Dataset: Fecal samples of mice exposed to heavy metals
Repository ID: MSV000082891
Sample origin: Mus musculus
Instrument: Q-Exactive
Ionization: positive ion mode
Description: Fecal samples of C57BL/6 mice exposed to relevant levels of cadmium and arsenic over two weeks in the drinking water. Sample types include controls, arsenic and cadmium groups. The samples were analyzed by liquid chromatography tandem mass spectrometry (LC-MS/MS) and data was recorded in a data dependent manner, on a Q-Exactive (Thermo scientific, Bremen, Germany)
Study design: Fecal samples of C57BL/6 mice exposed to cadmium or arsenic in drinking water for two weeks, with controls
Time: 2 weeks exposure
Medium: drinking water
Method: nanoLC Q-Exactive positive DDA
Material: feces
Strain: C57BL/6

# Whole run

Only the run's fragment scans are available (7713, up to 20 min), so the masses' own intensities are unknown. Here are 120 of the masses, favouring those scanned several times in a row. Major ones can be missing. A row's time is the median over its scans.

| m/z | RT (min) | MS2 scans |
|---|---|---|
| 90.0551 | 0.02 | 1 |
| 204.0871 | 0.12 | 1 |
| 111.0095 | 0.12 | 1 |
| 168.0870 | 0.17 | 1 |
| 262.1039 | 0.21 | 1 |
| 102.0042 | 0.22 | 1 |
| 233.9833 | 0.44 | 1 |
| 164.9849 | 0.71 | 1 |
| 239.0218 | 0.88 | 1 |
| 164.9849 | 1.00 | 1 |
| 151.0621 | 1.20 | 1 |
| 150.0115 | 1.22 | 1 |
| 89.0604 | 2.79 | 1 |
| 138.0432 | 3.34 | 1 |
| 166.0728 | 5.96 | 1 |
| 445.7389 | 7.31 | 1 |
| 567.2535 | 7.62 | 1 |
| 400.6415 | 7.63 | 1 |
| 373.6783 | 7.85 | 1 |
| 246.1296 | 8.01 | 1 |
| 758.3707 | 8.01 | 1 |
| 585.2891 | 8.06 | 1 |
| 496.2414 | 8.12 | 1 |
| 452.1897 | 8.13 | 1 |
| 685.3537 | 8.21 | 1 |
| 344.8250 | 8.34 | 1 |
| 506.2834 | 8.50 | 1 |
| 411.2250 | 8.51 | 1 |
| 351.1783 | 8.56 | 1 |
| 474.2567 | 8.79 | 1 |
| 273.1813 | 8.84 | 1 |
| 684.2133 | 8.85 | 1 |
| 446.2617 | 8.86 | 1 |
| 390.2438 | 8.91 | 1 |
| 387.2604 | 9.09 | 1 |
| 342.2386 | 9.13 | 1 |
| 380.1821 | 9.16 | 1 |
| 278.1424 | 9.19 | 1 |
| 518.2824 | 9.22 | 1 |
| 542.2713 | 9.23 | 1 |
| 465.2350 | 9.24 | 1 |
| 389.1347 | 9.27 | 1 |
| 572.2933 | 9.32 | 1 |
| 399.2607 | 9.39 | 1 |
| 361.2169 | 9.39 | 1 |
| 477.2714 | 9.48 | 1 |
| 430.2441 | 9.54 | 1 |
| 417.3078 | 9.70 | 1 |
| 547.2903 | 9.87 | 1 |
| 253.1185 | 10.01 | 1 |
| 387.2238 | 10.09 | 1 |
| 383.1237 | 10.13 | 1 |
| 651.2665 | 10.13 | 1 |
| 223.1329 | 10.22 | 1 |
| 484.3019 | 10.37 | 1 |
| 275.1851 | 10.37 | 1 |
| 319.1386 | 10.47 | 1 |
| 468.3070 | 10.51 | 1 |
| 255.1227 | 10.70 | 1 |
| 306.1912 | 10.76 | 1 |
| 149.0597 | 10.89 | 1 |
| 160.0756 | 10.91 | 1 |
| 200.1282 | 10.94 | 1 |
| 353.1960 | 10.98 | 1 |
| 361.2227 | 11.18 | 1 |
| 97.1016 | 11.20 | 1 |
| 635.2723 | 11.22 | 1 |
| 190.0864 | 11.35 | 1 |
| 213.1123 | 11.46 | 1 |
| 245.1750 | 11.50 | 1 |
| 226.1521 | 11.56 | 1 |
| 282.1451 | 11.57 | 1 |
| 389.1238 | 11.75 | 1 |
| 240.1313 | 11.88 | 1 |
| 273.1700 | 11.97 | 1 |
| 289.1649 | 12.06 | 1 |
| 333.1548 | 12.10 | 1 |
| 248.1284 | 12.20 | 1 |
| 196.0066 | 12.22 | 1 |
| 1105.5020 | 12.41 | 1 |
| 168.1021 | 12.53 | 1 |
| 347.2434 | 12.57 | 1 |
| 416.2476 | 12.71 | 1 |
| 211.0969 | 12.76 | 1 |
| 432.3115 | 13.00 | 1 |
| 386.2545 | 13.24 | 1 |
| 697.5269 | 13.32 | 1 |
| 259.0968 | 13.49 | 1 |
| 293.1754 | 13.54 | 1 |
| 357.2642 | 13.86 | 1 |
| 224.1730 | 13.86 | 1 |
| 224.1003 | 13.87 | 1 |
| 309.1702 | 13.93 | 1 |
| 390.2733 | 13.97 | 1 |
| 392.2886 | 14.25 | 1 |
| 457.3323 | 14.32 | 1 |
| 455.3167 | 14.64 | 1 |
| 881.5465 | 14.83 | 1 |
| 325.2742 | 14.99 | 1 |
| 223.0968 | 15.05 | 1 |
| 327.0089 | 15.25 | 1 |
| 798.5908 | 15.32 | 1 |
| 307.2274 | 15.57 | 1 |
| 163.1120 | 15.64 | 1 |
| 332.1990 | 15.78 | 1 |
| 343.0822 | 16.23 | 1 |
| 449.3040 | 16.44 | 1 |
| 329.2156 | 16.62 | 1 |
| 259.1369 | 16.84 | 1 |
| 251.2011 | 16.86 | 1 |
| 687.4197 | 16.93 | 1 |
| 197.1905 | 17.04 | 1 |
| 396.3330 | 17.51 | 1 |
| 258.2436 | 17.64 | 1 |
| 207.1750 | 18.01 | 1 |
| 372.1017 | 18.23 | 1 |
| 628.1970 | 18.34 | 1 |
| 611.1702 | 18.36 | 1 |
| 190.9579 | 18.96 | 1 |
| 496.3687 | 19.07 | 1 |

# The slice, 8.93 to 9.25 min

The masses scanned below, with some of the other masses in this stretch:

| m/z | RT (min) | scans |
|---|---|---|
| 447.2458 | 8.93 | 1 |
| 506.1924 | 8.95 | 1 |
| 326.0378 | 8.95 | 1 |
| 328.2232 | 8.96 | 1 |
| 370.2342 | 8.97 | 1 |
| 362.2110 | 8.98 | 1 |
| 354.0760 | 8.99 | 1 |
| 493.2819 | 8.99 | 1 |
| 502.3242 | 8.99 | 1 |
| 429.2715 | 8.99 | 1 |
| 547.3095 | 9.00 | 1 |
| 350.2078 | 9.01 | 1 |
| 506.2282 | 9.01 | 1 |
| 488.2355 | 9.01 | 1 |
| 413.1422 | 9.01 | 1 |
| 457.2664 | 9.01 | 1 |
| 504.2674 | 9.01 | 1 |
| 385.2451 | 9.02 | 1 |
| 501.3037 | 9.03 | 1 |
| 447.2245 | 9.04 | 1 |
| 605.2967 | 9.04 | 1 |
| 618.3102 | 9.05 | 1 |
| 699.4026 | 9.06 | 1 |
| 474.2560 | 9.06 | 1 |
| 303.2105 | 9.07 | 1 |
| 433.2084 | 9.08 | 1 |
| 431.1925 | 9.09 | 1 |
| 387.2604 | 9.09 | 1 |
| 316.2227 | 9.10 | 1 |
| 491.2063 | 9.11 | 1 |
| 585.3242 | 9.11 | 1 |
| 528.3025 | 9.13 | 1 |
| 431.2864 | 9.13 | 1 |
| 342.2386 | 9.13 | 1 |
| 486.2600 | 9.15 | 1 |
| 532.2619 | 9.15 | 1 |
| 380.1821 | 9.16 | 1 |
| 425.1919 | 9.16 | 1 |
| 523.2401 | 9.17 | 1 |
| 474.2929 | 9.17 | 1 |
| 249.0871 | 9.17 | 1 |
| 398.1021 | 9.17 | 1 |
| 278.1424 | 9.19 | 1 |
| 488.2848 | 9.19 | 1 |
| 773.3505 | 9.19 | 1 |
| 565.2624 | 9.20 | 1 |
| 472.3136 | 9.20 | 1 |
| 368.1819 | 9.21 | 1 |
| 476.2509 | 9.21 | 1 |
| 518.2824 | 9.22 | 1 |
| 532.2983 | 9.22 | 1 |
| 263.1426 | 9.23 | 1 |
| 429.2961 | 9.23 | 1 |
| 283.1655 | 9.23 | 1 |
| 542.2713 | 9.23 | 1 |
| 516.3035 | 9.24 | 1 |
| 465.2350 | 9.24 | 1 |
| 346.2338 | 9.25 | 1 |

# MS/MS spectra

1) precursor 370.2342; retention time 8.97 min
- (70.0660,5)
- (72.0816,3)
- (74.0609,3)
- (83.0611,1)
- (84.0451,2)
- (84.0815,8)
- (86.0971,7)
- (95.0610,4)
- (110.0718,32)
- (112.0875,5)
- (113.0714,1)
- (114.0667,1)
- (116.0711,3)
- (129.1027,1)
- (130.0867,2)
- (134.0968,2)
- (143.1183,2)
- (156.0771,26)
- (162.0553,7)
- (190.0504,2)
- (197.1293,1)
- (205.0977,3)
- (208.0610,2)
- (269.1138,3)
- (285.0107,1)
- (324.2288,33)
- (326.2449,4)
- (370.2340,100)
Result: Best ion formula, uncertain: C18H32N3O5+.
Peaks:
- m/z 70.0660 C4H8N+
- m/z 72.0816 C4H10N+
- m/z 74.0609 C3H8NO+
- m/z 84.0451 C4H6NO+
- m/z 84.0815 C5H10N+
- m/z 86.0971 C5H12N+
- m/z 95.0610 C5H7N2+
- m/z 110.0718 C5H8N3+
- m/z 112.0875 C5H10N3+
- m/z 116.0711 C5H10NO2+
- m/z 130.0867 C6H12NO2+
- m/z 134.0968 C9H12N+
- m/z 143.1183 C7H15N2O+
- m/z 156.0771 C6H10N3O2+
- m/z 162.0553 C9H8NO2+
- m/z 190.0504 C10H8NO3+
- m/z 197.1293 C10H17N2O2+
- m/z 269.1138 C12H17N2O5+
- m/z 324.2288 C17H30N3O3+ (CH2O2 lost)
- m/z 326.2449 C17H32N3O3+ (CO2 lost)
- m/z 370.2340 C18H32N3O5+ precursor

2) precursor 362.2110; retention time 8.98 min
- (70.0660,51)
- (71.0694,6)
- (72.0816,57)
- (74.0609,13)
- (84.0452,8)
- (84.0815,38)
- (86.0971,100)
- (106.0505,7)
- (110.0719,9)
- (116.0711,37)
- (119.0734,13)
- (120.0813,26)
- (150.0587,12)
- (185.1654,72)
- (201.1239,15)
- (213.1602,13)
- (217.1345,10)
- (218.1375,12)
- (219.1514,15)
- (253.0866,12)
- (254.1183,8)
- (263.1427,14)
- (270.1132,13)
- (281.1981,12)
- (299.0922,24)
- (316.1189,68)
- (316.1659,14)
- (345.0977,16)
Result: C16H32N3O4S+; most likely C16H31N3O4S as [M+H]+. No structure assigned.
Peaks:
- m/z 70.0660 C4H8N+
- m/z 72.0816 C4H10N+
- m/z 74.0609 C3H8NO+
- m/z 84.0452 C4H6NO+
- m/z 84.0815 C5H10N+
- m/z 86.0971 C5H12N+
- m/z 106.0505 C3H8NO3+
- m/z 110.0719 C5H8N3+
- m/z 116.0711 C5H10NO2+
- m/z 119.0734 C8H9N+•
- m/z 120.0813 C8H10N+
- m/z 150.0587 C5H12NO2S+
- m/z 185.1654 C10H21N2O+
- m/z 201.1239 C9H17N2O3+
- m/z 213.1602 C11H21N2O2+
- m/z 217.1345 C13H17N2O+
- m/z 254.1183 C8H20N3O4S+
- m/z 263.1427 C11H23N2O3S+ (C5H9NO lost)

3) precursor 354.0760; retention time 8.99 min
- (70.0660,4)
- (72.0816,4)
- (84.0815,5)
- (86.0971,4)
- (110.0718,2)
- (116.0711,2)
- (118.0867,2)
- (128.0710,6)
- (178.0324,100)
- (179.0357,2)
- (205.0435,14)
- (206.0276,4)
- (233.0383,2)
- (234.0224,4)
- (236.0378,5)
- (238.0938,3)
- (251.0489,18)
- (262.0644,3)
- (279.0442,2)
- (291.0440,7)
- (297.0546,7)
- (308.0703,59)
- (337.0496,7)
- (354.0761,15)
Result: C14H16N3O6S+; most likely C14H15N3O6S as [M+H]+. No structure assigned. Class: Carboxylic acids and derivatives.
Peaks:
- m/z 70.0660 C4H8N+
- m/z 84.0815 C5H10N+
- m/z 128.0710 C6H10NO2+
- m/z 178.0324 C9H8NOS+
- m/z 205.0435 C10H9N2OS+
- m/z 236.0378 C11H10NO3S+
- m/z 251.0489 C11H11N2O3S+
- m/z 291.0440 C13H11N2O4S+ (CH5NO2 lost)
- m/z 297.0546 C12H13N2O5S+ (C2H3NO lost)
- m/z 308.0703 C13H14N3O4S+ (CH2O2 lost)
- m/z 337.0496 C14H13N2O6S+ (NH3 lost)
- m/z 354.0761 C14H16N3O6S+ precursor

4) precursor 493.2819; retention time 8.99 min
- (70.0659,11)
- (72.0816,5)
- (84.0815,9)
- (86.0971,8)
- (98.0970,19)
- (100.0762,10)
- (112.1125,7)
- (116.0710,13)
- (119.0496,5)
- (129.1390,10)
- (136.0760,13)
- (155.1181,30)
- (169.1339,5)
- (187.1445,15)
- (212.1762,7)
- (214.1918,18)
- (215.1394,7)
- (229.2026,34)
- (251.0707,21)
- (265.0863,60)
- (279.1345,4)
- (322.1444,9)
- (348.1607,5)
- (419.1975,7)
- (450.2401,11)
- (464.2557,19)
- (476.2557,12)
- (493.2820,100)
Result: [M+H]+ of C28H36N4O4; a weak lead is O=C1C2c3cc(ccc3OC2c2ccc(O)cc2)C2CC(O)=NCCCN1CCCCNCCCN2 or something close to it.
Candidates for C28H36N4O4 [M+H]+, with the chance of each:
- 35% O=C1C2c3cc(ccc3OC2c2ccc(O)cc2)C2CC(O)=NCCCN1CCCCNCCCN2
- 12% O=C1CC2NCCCNCCCCN(CCCN1)C(=O)C=Cc1ccc(O)c(c1)Oc1ccc2cc1
- 11% O=C1CC2NCCCNCCCCN(CCCN1)C(=O)C1c3c(cccc32)OC1c1ccc(O)cc1
- 6% O=C1CC2NCCCCNCCCN(CCCN1)C(=O)C1c3cc2ccc3OC1c1ccc(O)cc1
- 36% other
Peaks:
- m/z 70.0659 C4H8N+
- m/z 72.0816 C4H10N+
- m/z 84.0815 C5H10N+
- m/z 86.0971 C5H12N+
- m/z 98.0970 C6H12N+
- m/z 100.0762 C5H10NO+
- m/z 112.1125 C7H14N+
- m/z 116.0710 C5H10NO2+
- m/z 119.0496 C8H7O+
- m/z 129.1390 C7H17N2+
- m/z 136.0760 C8H10NO+
- m/z 155.1181 C8H15N2O+
- m/z 169.1339 C9H17N2O+
- m/z 187.1445 C9H19N2O2+
- m/z 212.1762 C11H22N3O+
- m/z 214.1918 C11H24N3O+
- m/z 215.1394 C10H19N2O3+
- m/z 229.2026 C11H25N4O+
- m/z 251.0707 C16H11O3+
- m/z 265.0863 C17H13O3+
- m/z 279.1345 C14H19N2O4+
- m/z 322.1444 C20H20NO3+
- m/z 348.1607 C22H22NO3+
- m/z 419.1975 C25H27N2O4+ (C3H10N2 lost)
- m/z 450.2401 C26H32N3O4+ (C2H5N lost)
- m/z 464.2557 C27H34N3O4+ (CH3N lost)
- m/z 476.2557 C28H34N3O4+ (NH3 lost)
- m/z 493.2820 C28H37N4O4+ precursor

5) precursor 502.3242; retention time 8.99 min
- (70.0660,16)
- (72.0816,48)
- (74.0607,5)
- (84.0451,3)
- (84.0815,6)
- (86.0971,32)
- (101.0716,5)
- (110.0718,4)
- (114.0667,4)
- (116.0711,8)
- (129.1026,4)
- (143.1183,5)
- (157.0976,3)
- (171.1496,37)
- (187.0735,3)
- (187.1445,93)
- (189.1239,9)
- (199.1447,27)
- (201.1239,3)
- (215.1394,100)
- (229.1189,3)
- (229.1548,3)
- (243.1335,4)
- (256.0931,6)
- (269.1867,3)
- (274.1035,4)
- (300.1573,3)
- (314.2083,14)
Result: C23H44N5O7+; most likely C23H43N5O7 as [M+H]+. No structure assigned.
Peaks:
- m/z 70.0660 C4H8N+
- m/z 72.0816 C4H10N+
- m/z 74.0607 C3H8NO+
- m/z 84.0815 C5H10N+
- m/z 86.0971 C5H12N+
- m/z 101.0716 C4H9N2O+
- m/z 110.0718 C5H8N3+
- m/z 114.0667 C4H8N3O+
- m/z 116.0711 C5H10NO2+
- m/z 129.1026 C6H13N2O+
- m/z 143.1183 C7H15N2O+
- m/z 171.1496 C9H19N2O+
- m/z 187.1445 C9H19N2O2+
- m/z 189.1239 C8H17N2O3+
- m/z 199.1447 C10H19N2O2+
- m/z 215.1394 C10H19N2O3+
- m/z 256.0931 C10H14N3O5+
- m/z 314.2083 C15H28N3O4+

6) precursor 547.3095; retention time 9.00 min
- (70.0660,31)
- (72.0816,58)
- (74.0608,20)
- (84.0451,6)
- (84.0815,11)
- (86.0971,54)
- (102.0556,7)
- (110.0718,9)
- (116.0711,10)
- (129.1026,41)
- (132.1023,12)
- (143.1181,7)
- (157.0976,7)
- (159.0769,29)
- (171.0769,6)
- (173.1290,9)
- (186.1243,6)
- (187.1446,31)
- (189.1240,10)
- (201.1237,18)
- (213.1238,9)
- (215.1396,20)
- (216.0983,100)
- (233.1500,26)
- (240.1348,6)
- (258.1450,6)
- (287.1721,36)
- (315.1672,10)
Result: Fragments with one fitting formula: 171.0769 C7H11N2O3+, 159.0769 C6H11N2O3+, 116.0711 C5H10NO2+, 110.0718 C5H8N3+, 102.0556 C4H8NO2+, 86.0971 C5H12N+, 84.0815 C5H10N+, 84.0451 C4H6NO+, 74.0608 C3H8NO+, 72.0816 C4H10N+, 70.0660 C4H8N+. Formula candidates: C23H43N6O9+ 0.10. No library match.

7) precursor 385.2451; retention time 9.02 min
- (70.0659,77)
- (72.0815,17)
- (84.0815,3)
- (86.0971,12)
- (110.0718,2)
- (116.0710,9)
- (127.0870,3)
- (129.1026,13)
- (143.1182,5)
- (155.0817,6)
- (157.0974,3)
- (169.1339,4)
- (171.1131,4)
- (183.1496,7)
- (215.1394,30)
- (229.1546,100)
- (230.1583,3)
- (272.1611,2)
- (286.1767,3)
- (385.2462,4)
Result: C18H33N4O5+; most likely C18H32N4O5 as [M+H]+. No structure assigned. Class: Polypeptides.
Candidates for C18H32N4O5 [M+H]+, with the chance of each:
- 4% CC(C)CC(NC(=O)C1CCCN1C(=O)CNC(=O)C(N)C(C)C)C(=O)O (in silico)
- 4% CCC(C)C(NC(=O)C1CCCN1C(=O)CNC(=O)C(N)C(C)C)C(=O)O (in silico)
- 3% CCC(C)C(NC(=O)C1CCCN1C(=O)C(NC(=O)CN)C(C)C)C(=O)O (in silico)
- 89% other
Peaks:
- m/z 70.0659 C4H8N+
- m/z 72.0815 C4H10N+
- m/z 86.0971 C5H12N+
- m/z 116.0710 C5H10NO2+
- m/z 129.1026 C6H13N2O+
- m/z 143.1182 C7H15N2O+
- m/z 155.0817 C7H11N2O2+
- m/z 183.1496 C10H19N2O+
- m/z 215.1394 C10H19N2O3+
- m/z 385.2462 C18H33N4O5+ precursor

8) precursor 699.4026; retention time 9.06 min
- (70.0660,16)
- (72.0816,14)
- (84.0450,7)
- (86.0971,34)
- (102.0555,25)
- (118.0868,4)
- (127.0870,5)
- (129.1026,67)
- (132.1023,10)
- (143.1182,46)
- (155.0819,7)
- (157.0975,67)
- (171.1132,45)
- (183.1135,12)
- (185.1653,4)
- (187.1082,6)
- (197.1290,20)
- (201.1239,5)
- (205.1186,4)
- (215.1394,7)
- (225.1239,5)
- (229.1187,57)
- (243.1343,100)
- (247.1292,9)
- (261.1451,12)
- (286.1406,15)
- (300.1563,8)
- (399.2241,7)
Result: Fragments with one fitting formula: 102.0555 C4H8NO2+, 86.0971 C5H12N+, 84.0450 C4H6NO+, 72.0816 C4H10N+, 70.0660 C4H8N+. No confident formula. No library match.

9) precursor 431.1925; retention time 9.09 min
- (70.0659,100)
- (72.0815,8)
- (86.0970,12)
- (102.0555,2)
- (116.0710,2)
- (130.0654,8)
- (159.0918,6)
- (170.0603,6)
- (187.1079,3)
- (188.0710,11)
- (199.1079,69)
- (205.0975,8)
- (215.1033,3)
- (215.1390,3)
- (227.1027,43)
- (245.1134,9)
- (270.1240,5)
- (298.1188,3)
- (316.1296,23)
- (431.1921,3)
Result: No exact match. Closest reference: Neogen, CCC(C)C(N)C(=O)NC(CCC(=O)O)C(=O)NC(Cc1c[nH]c2ccccc12)C(=O)O ([M+H]+ 447.2238), shifted by -16.0313 (-CH4). That gives C21H26N4O6 ([M+H]+). The scaffold is a hypothesis.
Peaks:
- m/z 70.0659 C4H8N+
- m/z 86.0970 C5H12N+
- m/z 102.0555 C4H8NO2+
- m/z 130.0654 C9H8N+
- m/z 159.0918 C10H11N2+
- m/z 170.0603 C11H8NO+
- m/z 188.0710 C11H10NO2+
- m/z 199.1079 C9H15N2O3+
- m/z 205.0975 C11H13N2O2+
- m/z 227.1027 C10H15N2O4+
- m/z 270.1240 C15H16N3O2+
- m/z 298.1188 C16H16N3O3+
- m/z 316.1296 C16H18N3O4+
- m/z 431.1921 C21H27N4O6+ precursor

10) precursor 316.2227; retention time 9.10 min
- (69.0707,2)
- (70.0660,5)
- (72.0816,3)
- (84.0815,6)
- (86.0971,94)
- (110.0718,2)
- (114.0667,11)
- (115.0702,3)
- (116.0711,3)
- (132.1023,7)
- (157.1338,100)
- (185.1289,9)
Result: C15H30N3O4+; most likely C15H29N3O4 as [M+H]+. No structure assigned.
Candidates for C15H29N3O4 [M+H]+, with the chance of each:
- 8% Ala-Ile-Ile, CCC(C)C(NC(=O)C(NC(=O)C(C)N)C(C)CC)C(=O)O
- 6% Ala-Ile-Leu, CCC(C)C(NC(=O)C(C)N)C(=O)NC(CC(C)C)C(=O)O
- 5% Ala-Leu-Ile, CCC(C)C(NC(=O)C(CC(C)C)NC(=O)C(C)N)C(=O)O
- 3% Ala-Leu-Leu, CC(C)CC(NC(=O)C(CC(C)C)NC(=O)C(C)N)C(=O)O
- 78% other
Peaks:
- m/z 70.0660 C4H8N+
- m/z 84.0815 C5H10N+
- m/z 86.0971 C5H12N+
- m/z 114.0667 C4H8N3O+
- m/z 132.1023 C6H14NO2+
- m/z 157.1338 C8H17N2O+
- m/z 185.1289 C9H17N2O2+

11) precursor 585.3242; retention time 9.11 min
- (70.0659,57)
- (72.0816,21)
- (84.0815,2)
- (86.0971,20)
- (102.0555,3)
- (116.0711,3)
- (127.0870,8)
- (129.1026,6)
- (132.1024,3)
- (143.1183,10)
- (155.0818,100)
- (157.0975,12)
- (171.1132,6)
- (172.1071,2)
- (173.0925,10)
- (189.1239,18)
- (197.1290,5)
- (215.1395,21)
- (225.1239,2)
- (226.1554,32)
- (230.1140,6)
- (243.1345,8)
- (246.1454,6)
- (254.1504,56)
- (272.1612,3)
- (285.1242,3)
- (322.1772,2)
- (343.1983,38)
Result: C26H45N6O9+; most likely C26H44N6O9 as [M+H]+. No structure assigned.
Peaks:
- m/z 70.0659 C4H8N+
- m/z 72.0816 C4H10N+
- m/z 86.0971 C5H12N+
- m/z 127.0870 C6H11N2O+
- m/z 129.1026 C6H13N2O+
- m/z 143.1183 C7H15N2O+
- m/z 155.0818 C7H11N2O2+
- m/z 157.0975 C7H13N2O2+
- m/z 171.1132 C8H15N2O2+
- m/z 173.0925 C7H13N2O3+
- m/z 189.1239 C8H17N2O3+
- m/z 197.1290 C10H17N2O2+
- m/z 215.1395 C10H19N2O3+
- m/z 226.1554 C11H20N3O2+
- m/z 230.1140 C9H16N3O4+
- m/z 243.1345 C11H19N2O4+
- m/z 246.1454 C10H20N3O4+
- m/z 254.1504 C12H20N3O3+

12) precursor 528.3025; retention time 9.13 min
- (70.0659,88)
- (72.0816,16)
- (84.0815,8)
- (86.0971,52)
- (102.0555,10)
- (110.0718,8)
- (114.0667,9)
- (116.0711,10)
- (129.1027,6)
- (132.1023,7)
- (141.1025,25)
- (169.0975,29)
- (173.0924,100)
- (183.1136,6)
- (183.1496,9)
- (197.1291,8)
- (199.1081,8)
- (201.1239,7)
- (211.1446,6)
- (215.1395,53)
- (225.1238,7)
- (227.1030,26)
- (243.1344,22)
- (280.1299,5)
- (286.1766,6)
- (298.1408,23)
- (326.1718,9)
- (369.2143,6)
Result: C24H42N5O8+; most likely C24H41N5O8 as [M+H]+. No structure assigned. Class: Polypeptides.
Peaks:
- m/z 70.0659 C4H8N+
- m/z 72.0816 C4H10N+
- m/z 84.0815 C5H10N+
- m/z 86.0971 C5H12N+
- m/z 102.0555 C4H8NO2+
- m/z 110.0718 C5H8N3+
- m/z 114.0667 C4H8N3O+
- m/z 116.0711 C5H10NO2+
- m/z 129.1027 C6H13N2O+
- m/z 132.1023 C6H14NO2+
- m/z 141.1025 C7H13N2O+
- m/z 169.0975 C8H13N2O2+
- m/z 173.0924 C7H13N2O3+
- m/z 183.1136 C9H15N2O2+
- m/z 183.1496 C10H19N2O+
- m/z 197.1291 C10H17N2O2+
- m/z 199.1081 C9H15N2O3+
- m/z 201.1239 C9H17N2O3+
- m/z 211.1446 C11H19N2O2+
- m/z 215.1395 C10H19N2O3+
- m/z 225.1238 C11H17N2O3+
- m/z 227.1030 C10H15N2O4+
- m/z 243.1344 C11H19N2O4+
- m/z 280.1299 C13H18N3O4+
- m/z 286.1766 C13H24N3O4+
- m/z 298.1408 C13H20N3O5+
- m/z 326.1718 C15H24N3O5+
- m/z 369.2143 C17H29N4O5+

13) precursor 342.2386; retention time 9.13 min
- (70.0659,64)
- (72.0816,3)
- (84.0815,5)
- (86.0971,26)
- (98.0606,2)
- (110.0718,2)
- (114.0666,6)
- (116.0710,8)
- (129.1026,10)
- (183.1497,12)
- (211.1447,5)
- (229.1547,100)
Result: C17H31N3O4, seen as [M+H]+. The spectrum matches diprotin A, CCC(C)C(N)C(=O)N1CCCC1C(=O)NC(C(=O)O)C(C)CC (MSI level 2). Isomers are not excluded.
Peaks:
- m/z 70.0659 C4H8N+
- m/z 72.0816 C4H10N+
- m/z 84.0815 C5H10N+
- m/z 86.0971 C5H12N+
- m/z 98.0606 C5H8NO+
- m/z 116.0710 C5H10NO2+
- m/z 129.1026 C6H13N2O+
- m/z 183.1497 C10H19N2O+
- m/z 211.1447 C11H19N2O2+
- m/z 229.1547 C11H21N2O3+

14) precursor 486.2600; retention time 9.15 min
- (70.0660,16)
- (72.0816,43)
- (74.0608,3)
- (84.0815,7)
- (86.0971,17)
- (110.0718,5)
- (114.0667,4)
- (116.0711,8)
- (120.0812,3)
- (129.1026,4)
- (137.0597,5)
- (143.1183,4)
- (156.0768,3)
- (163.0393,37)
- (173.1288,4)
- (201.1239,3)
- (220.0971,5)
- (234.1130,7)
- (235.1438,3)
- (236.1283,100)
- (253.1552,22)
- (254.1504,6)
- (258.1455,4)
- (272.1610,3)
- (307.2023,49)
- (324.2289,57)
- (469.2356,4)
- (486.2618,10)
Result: C26H36N3O6+; most likely C26H35N3O6 as [M+H]+. No structure assigned.
Peaks:
- m/z 70.0660 C4H8N+
- m/z 72.0816 C4H10N+
- m/z 84.0815 C5H10N+
- m/z 86.0971 C5H12N+
- m/z 110.0718 C5H8N3+
- m/z 114.0667 C4H8N3O+
- m/z 116.0711 C5H10NO2+
- m/z 137.0597 C8H9O2+
- m/z 143.1183 C7H15N2O+
- m/z 163.0393 C9H7O3+
- m/z 220.0971 C12H14NO3+
- m/z 234.1130 C13H16NO3+
- m/z 236.1283 C13H18NO3+
- m/z 253.1552 C13H21N2O3+
- m/z 254.1504 C12H20N3O3+
- m/z 307.2023 C17H27N2O3+
- m/z 324.2289 C17H30N3O3+
- m/z 486.2618 C26H36N3O6+ precursor

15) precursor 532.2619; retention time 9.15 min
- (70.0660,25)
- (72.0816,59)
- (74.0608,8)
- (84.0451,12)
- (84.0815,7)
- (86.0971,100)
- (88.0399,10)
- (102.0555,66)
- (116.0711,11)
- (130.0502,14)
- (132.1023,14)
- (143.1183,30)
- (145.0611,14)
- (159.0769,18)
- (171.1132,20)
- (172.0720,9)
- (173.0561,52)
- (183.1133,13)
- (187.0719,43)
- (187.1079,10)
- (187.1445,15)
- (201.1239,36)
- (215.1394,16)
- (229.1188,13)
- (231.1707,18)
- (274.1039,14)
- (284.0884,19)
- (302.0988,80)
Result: C22H38N5O10+; most likely C22H37N5O10 as [M+H]+. No structure assigned.
Peaks:
- m/z 70.0660 C4H8N+
- m/z 72.0816 C4H10N+
- m/z 74.0608 C3H8NO+
- m/z 84.0451 C4H6NO+
- m/z 84.0815 C5H10N+
- m/z 86.0971 C5H12N+
- m/z 88.0399 C3H6NO2+
- m/z 102.0555 C4H8NO2+
- m/z 116.0711 C5H10NO2+
- m/z 130.0502 C5H8NO3+
- m/z 132.1023 C6H14NO2+
- m/z 143.1183 C7H15N2O+
- m/z 145.0611 C5H9N2O3+
- m/z 159.0769 C6H11N2O3+
- m/z 171.1132 C8H15N2O2+
- m/z 172.0720 C6H10N3O3+
- m/z 173.0561 C6H9N2O4+
- m/z 183.1133 C9H15N2O2+
- m/z 187.0719 C7H11N2O4+
- m/z 187.1079 C8H15N2O3+
- m/z 187.1445 C9H19N2O2+
- m/z 201.1239 C9H17N2O3+
- m/z 215.1394 C10H19N2O3+
- m/z 229.1188 C10H17N2O4+
- m/z 231.1707 C11H23N2O3+
- m/z 274.1039 C10H16N3O6+
- m/z 284.0884 C11H14N3O6+
- m/z 302.0988 C11H16N3O7+

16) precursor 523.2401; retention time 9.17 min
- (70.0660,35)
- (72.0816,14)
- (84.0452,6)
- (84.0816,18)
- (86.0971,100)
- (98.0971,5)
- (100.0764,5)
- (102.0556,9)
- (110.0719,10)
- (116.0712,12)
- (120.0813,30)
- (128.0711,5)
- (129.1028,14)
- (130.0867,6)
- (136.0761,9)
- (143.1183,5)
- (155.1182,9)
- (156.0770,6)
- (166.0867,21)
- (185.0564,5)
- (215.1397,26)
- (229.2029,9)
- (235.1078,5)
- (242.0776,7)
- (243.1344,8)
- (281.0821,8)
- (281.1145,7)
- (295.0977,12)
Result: C24H35N4O9+; most likely C24H34N4O9 as [M+H]+. No structure assigned.
Peaks:
- m/z 70.0660 C4H8N+
- m/z 72.0816 C4H10N+
- m/z 84.0452 C4H6NO+
- m/z 84.0816 C5H10N+
- m/z 86.0971 C5H12N+
- m/z 98.0971 C6H12N+
- m/z 100.0764 C5H10NO+
- m/z 102.0556 C4H8NO2+
- m/z 110.0719 C5H8N3+
- m/z 116.0712 C5H10NO2+
- m/z 120.0813 C8H10N+
- m/z 128.0711 C6H10NO2+
- m/z 129.1028 C6H13N2O+
- m/z 130.0867 C6H12NO2+
- m/z 136.0761 C8H10NO+
- m/z 143.1183 C7H15N2O+
- m/z 155.1182 C8H15N2O+
- m/z 156.0770 C6H10N3O2+
- m/z 166.0867 C9H12NO2+
- m/z 185.0564 C7H9N2O4+
- m/z 215.1397 C10H19N2O3+
- m/z 229.2029 C11H25N4O+
- m/z 235.1078 C12H15N2O3+
- m/z 242.0776 C9H12N3O5+
- m/z 243.1344 C11H19N2O4+
- m/z 281.0821 C17H13O4+
- m/z 281.1145 C13H17N2O5+

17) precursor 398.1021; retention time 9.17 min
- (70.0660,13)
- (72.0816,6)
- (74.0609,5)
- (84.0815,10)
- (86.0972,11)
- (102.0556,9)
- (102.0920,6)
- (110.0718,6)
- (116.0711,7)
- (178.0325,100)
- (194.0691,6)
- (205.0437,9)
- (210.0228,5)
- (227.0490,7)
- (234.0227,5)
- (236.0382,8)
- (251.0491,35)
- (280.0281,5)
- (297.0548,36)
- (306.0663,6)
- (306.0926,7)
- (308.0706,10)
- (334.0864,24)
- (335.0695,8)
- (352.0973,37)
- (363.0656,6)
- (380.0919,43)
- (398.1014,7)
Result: Best ion formula, uncertain: C16H20N3O7S+.
Peaks:
- m/z 70.0660 C4H8N+
- m/z 72.0816 C4H10N+
- m/z 74.0609 C3H8NO+
- m/z 84.0815 C5H10N+
- m/z 86.0972 C5H12N+
- m/z 102.0556 C4H8NO2+
- m/z 102.0920 C5H12NO+
- m/z 110.0718 C5H8N3+
- m/z 116.0711 C5H10NO2+
- m/z 178.0325 C9H8NOS+
- m/z 205.0437 C10H9N2OS+
- m/z 210.0228 C9H8NO3S+
- m/z 227.0490 C9H11N2O3S+
- m/z 234.0227 C11H8NO3S+
- m/z 236.0382 C11H10NO3S+
- m/z 251.0491 C11H11N2O3S+
- m/z 280.0281 C12H10NO5S+
- m/z 297.0548 C12H13N2O5S+
- m/z 306.0663 C11H16NO7S+ (C5H4N2 lost)
- m/z 306.0926 C14H16N3O3S+ (C2H4O4 lost)
- m/z 308.0706 C13H14N3O4S+ (C3H6O3 lost)
- m/z 334.0864 C15H16N3O4S+ (CH2O2 + H2O lost)
- m/z 352.0973 C15H18N3O5S+ (CH2O2 lost)
- m/z 363.0656 C16H15N2O6S+ (H2O + NH3 lost)
- m/z 380.0919 C16H18N3O6S+ (H2O lost)
- m/z 398.1014 C16H20N3O7S+ precursor

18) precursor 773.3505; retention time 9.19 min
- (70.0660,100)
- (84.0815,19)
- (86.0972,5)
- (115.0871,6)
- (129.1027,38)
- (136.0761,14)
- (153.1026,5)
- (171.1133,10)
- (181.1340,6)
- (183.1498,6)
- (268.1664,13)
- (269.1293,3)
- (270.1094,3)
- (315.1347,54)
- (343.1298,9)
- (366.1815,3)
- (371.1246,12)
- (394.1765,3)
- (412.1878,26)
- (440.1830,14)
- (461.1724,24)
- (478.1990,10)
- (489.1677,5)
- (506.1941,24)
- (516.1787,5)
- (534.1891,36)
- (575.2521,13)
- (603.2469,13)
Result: C40H49N6O10+; most likely C40H48N6O10 as [M+H]+. No structure assigned.
Peaks:
- m/z 70.0660 C4H8N+
- m/z 84.0815 C5H10N+
- m/z 86.0972 C5H12N+
- m/z 115.0871 C5H11N2O+
- m/z 129.1027 C6H13N2O+
- m/z 136.0761 C8H10NO+
- m/z 153.1026 C8H13N2O+
- m/z 171.1133 C8H15N2O2+
- m/z 181.1340 C10H17N2O+
- m/z 183.1498 C10H19N2O+
- m/z 268.1664 C13H22N3O3+
- m/z 315.1347 C17H19N2O4+
- m/z 343.1298 C18H19N2O5+
- m/z 371.1246 C19H19N2O6+
- m/z 412.1878 C22H26N3O5+
- m/z 440.1830 C23H26N3O6+
- m/z 478.1990 C26H28N3O6+
- m/z 489.1677 C27H25N2O7+
- m/z 506.1941 C27H28N3O7+
- m/z 516.1787 C28H26N3O7+
- m/z 534.1891 C28H28N3O8+
- m/z 575.2521 C31H35N4O7+
- m/z 603.2469 C32H35N4O8+

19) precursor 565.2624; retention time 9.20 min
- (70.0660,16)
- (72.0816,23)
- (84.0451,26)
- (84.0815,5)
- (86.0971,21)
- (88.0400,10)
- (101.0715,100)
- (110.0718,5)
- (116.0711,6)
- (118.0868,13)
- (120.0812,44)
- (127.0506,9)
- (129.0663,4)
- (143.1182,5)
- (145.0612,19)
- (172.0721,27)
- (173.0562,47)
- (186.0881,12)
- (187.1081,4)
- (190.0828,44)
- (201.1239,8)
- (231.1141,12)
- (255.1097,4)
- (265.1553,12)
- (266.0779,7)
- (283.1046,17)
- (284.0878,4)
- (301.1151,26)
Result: The ion is C25H37N6O9+. Class: Polypeptides.
Peaks:
- m/z 70.0660 C4H8N+
- m/z 72.0816 C4H10N+
- m/z 84.0451 C4H6NO+
- m/z 84.0815 C5H10N+
- m/z 86.0971 C5H12N+
- m/z 88.0400 C3H6NO2+
- m/z 101.0715 C4H9N2O+
- m/z 110.0718 C5H8N3+
- m/z 116.0711 C5H10NO2+
- m/z 118.0868 C5H12NO2+
- m/z 120.0812 C8H10N+
- m/z 127.0506 C5H7N2O2+
- m/z 143.1182 C7H15N2O+
- m/z 145.0612 C5H9N2O3+
- m/z 172.0721 C6H10N3O3+
- m/z 173.0562 C6H9N2O4+
- m/z 186.0881 C7H12N3O3+
- m/z 187.1081 C8H15N2O3+
- m/z 190.0828 C6H12N3O4+
- m/z 201.1239 C9H17N2O3+
- m/z 231.1141 C13H15N2O2+
- m/z 265.1553 C14H21N2O3+
- m/z 266.0779 C11H12N3O5+
- m/z 301.1151 C11H17N4O6+

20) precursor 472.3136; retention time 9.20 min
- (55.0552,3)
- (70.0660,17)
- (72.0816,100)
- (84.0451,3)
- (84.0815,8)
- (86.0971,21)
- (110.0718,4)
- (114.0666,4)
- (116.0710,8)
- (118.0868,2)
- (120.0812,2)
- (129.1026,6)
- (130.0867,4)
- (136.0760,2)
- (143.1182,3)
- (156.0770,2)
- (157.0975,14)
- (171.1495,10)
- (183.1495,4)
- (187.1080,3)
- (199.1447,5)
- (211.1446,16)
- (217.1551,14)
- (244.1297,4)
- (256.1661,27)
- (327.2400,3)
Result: The ion is C22H42N5O6+. Class: Polypeptides.
Peaks:
- m/z 70.0660 C4H8N+
- m/z 72.0816 C4H10N+
- m/z 84.0815 C5H10N+
- m/z 86.0971 C5H12N+
- m/z 110.0718 C5H8N3+
- m/z 114.0666 C4H8N3O+
- m/z 116.0710 C5H10NO2+
- m/z 129.1026 C6H13N2O+
- m/z 157.0975 C7H13N2O2+
- m/z 171.1495 C9H19N2O+
- m/z 183.1495 C10H19N2O+
- m/z 199.1447 C10H19N2O2+
- m/z 211.1446 C11H19N2O2+
- m/z 217.1551 C10H21N2O3+
- m/z 256.1661 C12H22N3O3+

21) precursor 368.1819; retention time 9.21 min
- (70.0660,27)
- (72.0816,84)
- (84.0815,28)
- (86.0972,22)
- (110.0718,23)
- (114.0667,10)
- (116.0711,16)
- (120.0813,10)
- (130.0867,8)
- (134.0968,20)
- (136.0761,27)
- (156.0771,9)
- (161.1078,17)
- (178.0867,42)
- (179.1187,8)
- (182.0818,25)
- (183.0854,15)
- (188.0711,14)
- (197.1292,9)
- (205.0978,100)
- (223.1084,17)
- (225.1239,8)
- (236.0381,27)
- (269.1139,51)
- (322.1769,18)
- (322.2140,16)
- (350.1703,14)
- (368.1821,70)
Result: C17H26N3O6+; most likely C17H25N3O6 as [M+H]+. No structure assigned.
Peaks:
- m/z 70.0660 C4H8N+
- m/z 72.0816 C4H10N+
- m/z 84.0815 C5H10N+
- m/z 86.0972 C5H12N+
- m/z 110.0718 C5H8N3+
- m/z 114.0667 C4H8N3O+
- m/z 116.0711 C5H10NO2+
- m/z 120.0813 C8H10N+
- m/z 130.0867 C6H12NO2+
- m/z 134.0968 C9H12N+
- m/z 136.0761 C8H10NO+
- m/z 156.0771 C6H10N3O2+
- m/z 161.1078 C10H13N2+
- m/z 178.0867 C10H12NO2+
- m/z 179.1187 C10H15N2O+
- m/z 182.0818 C9H12NO3+
- m/z 188.0711 C11H10NO2+
- m/z 197.1292 C10H17N2O2+
- m/z 205.0978 C11H13N2O2+
- m/z 223.1084 C11H15N2O3+
- m/z 225.1239 C11H17N2O3+
- m/z 269.1139 C12H17N2O5+ (C5H9NO lost)
- m/z 322.1769 C16H24N3O4+ (CH2O2 lost)
- m/z 368.1821 C17H26N3O6+ precursor

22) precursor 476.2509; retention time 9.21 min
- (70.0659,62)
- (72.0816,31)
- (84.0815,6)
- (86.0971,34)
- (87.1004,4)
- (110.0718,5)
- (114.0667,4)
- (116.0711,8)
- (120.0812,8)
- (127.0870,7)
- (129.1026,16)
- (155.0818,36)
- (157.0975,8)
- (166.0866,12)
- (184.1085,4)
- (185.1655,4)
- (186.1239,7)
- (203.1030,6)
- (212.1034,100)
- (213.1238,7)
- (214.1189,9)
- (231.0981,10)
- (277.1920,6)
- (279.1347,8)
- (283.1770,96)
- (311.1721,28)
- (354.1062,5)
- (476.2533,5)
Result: Best ion formula, uncertain: C23H34N5O6+.
Peaks:
- m/z 70.0659 C4H8N+
- m/z 72.0816 C4H10N+
- m/z 84.0815 C5H10N+
- m/z 86.0971 C5H12N+
- m/z 110.0718 C5H8N3+
- m/z 114.0667 C4H8N3O+
- m/z 116.0711 C5H10NO2+
- m/z 120.0812 C8H10N+
- m/z 127.0870 C6H11N2O+
- m/z 129.1026 C6H13N2O+
- m/z 155.0818 C7H11N2O2+
- m/z 157.0975 C7H13N2O2+
- m/z 166.0866 C9H12NO2+
- m/z 184.1085 C8H14N3O2+
- m/z 185.1655 C10H21N2O+
- m/z 186.1239 C8H16N3O2+
- m/z 203.1030 C8H15N2O4+
- m/z 212.1034 C9H14N3O3+
- m/z 213.1238 C10H17N2O3+
- m/z 214.1189 C9H16N3O3+
- m/z 231.0981 C9H15N2O5+
- m/z 277.1920 C16H25N2O2+
- m/z 279.1347 C14H19N2O4+
- m/z 283.1770 C13H23N4O3+
- m/z 311.1721 C14H23N4O4+
- m/z 476.2533 C23H34N5O6+ precursor

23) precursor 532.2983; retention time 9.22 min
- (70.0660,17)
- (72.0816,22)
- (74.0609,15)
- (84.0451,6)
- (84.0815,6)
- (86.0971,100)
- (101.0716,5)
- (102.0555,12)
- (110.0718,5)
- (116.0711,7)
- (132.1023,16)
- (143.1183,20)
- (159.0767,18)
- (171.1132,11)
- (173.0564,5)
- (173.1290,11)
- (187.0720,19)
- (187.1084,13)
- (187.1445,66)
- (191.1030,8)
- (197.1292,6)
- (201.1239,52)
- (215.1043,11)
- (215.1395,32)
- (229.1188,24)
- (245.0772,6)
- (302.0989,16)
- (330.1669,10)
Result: C23H42N5O9+; most likely C23H41N5O9 as [M+H]+. No structure assigned.
Peaks:
- m/z 70.0660 C4H8N+
- m/z 72.0816 C4H10N+
- m/z 74.0609 C3H8NO+
- m/z 84.0451 C4H6NO+
- m/z 84.0815 C5H10N+
- m/z 86.0971 C5H12N+
- m/z 101.0716 C4H9N2O+
- m/z 102.0555 C4H8NO2+
- m/z 110.0718 C5H8N3+
- m/z 116.0711 C5H10NO2+
- m/z 132.1023 C6H14NO2+
- m/z 143.1183 C7H15N2O+
- m/z 159.0767 C6H11N2O3+
- m/z 171.1132 C8H15N2O2+
- m/z 173.0564 C6H9N2O4+
- m/z 173.1290 C8H17N2O2+
- m/z 187.0720 C7H11N2O4+
- m/z 187.1084 C8H15N2O3+
- m/z 187.1445 C9H19N2O2+
- m/z 191.1030 C7H15N2O4+
- m/z 197.1292 C10H17N2O2+
- m/z 201.1239 C9H17N2O3+
- m/z 215.1043 C9H15N2O4+
- m/z 215.1395 C10H19N2O3+
- m/z 229.1188 C10H17N2O4+
- m/z 245.0772 C9H13N2O6+
- m/z 302.0989 C11H16N3O7+
- m/z 330.1669 C14H24N3O6+

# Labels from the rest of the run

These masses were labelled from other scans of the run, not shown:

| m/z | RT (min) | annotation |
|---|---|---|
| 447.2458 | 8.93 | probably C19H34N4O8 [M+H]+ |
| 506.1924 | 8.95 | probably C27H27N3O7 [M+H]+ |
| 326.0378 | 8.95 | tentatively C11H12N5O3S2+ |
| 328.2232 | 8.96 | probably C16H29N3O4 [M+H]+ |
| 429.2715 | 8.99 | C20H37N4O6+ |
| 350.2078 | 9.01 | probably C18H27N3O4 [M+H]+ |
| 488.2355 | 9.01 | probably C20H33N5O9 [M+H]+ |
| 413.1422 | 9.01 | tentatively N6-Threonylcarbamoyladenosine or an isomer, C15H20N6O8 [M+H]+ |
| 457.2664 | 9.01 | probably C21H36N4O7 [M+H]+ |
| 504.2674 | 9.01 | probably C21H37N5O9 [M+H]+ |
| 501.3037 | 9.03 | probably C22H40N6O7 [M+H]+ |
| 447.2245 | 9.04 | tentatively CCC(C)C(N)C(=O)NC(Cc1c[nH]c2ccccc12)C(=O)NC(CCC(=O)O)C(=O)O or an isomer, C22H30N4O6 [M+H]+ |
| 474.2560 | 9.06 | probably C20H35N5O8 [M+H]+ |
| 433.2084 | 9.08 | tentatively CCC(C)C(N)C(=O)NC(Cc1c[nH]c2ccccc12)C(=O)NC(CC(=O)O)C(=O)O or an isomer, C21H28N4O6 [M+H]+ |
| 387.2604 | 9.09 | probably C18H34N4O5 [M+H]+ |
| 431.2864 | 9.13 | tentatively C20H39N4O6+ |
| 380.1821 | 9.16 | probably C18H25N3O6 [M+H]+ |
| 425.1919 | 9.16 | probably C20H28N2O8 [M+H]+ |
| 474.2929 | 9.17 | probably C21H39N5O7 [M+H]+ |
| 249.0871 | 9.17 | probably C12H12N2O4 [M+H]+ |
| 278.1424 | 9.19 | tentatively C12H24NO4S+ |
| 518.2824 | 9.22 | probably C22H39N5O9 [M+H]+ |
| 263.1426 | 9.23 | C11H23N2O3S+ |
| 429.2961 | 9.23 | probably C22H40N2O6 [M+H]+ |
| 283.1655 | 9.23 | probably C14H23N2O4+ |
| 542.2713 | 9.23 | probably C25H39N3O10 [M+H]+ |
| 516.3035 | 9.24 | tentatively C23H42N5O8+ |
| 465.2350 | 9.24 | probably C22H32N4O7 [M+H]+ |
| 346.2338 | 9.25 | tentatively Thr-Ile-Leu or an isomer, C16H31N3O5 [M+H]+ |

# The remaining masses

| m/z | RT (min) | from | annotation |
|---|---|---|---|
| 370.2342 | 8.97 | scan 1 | tentatively C18H32N3O5+ |
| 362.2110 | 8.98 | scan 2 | probably C16H31N3O4S [M+H]+ |
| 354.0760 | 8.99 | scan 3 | probably C14H15N3O6S [M+H]+ |
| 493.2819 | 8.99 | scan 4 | tentatively O=C1C2c3cc(ccc3OC2c2ccc(O)cc2)C2CC(O)=NCCCN1CCCCNCCCN2 or an isomer, C28H36N4O4 [M+H]+ |
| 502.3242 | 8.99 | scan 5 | probably C23H43N5O7 [M+H]+ |
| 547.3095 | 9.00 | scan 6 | unknown |
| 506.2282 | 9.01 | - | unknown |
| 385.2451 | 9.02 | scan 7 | probably C18H32N4O5 [M+H]+ |
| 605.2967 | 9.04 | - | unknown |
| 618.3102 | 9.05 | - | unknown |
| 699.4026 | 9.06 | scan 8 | unknown |
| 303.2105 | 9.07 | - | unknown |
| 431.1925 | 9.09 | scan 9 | probably C21H26N4O6 [M+H]+ |
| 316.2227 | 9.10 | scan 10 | probably C15H29N3O4 [M+H]+ |
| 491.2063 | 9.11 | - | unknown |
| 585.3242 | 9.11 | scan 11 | probably C26H44N6O9 [M+H]+ |
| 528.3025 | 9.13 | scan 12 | probably C24H41N5O8 [M+H]+ |
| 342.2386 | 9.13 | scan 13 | putatively diprotin A or an isomer, C17H31N3O4 [M+H]+ |
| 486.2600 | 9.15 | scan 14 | probably C26H35N3O6 [M+H]+ |
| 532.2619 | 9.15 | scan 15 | probably C22H37N5O10 [M+H]+ |
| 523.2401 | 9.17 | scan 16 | probably C24H34N4O9 [M+H]+ |
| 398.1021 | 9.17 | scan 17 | tentatively C16H20N3O7S+ |
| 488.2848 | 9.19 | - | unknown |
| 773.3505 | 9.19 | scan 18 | probably C40H48N6O10 [M+H]+ |
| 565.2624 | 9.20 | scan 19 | C25H37N6O9+ |
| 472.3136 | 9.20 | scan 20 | C22H42N5O6+ |
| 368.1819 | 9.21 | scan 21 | probably C17H25N3O6 [M+H]+ |
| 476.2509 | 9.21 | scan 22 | tentatively C23H34N5O6+ |
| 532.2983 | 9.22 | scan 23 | probably C23H41N5O9 [M+H]+ |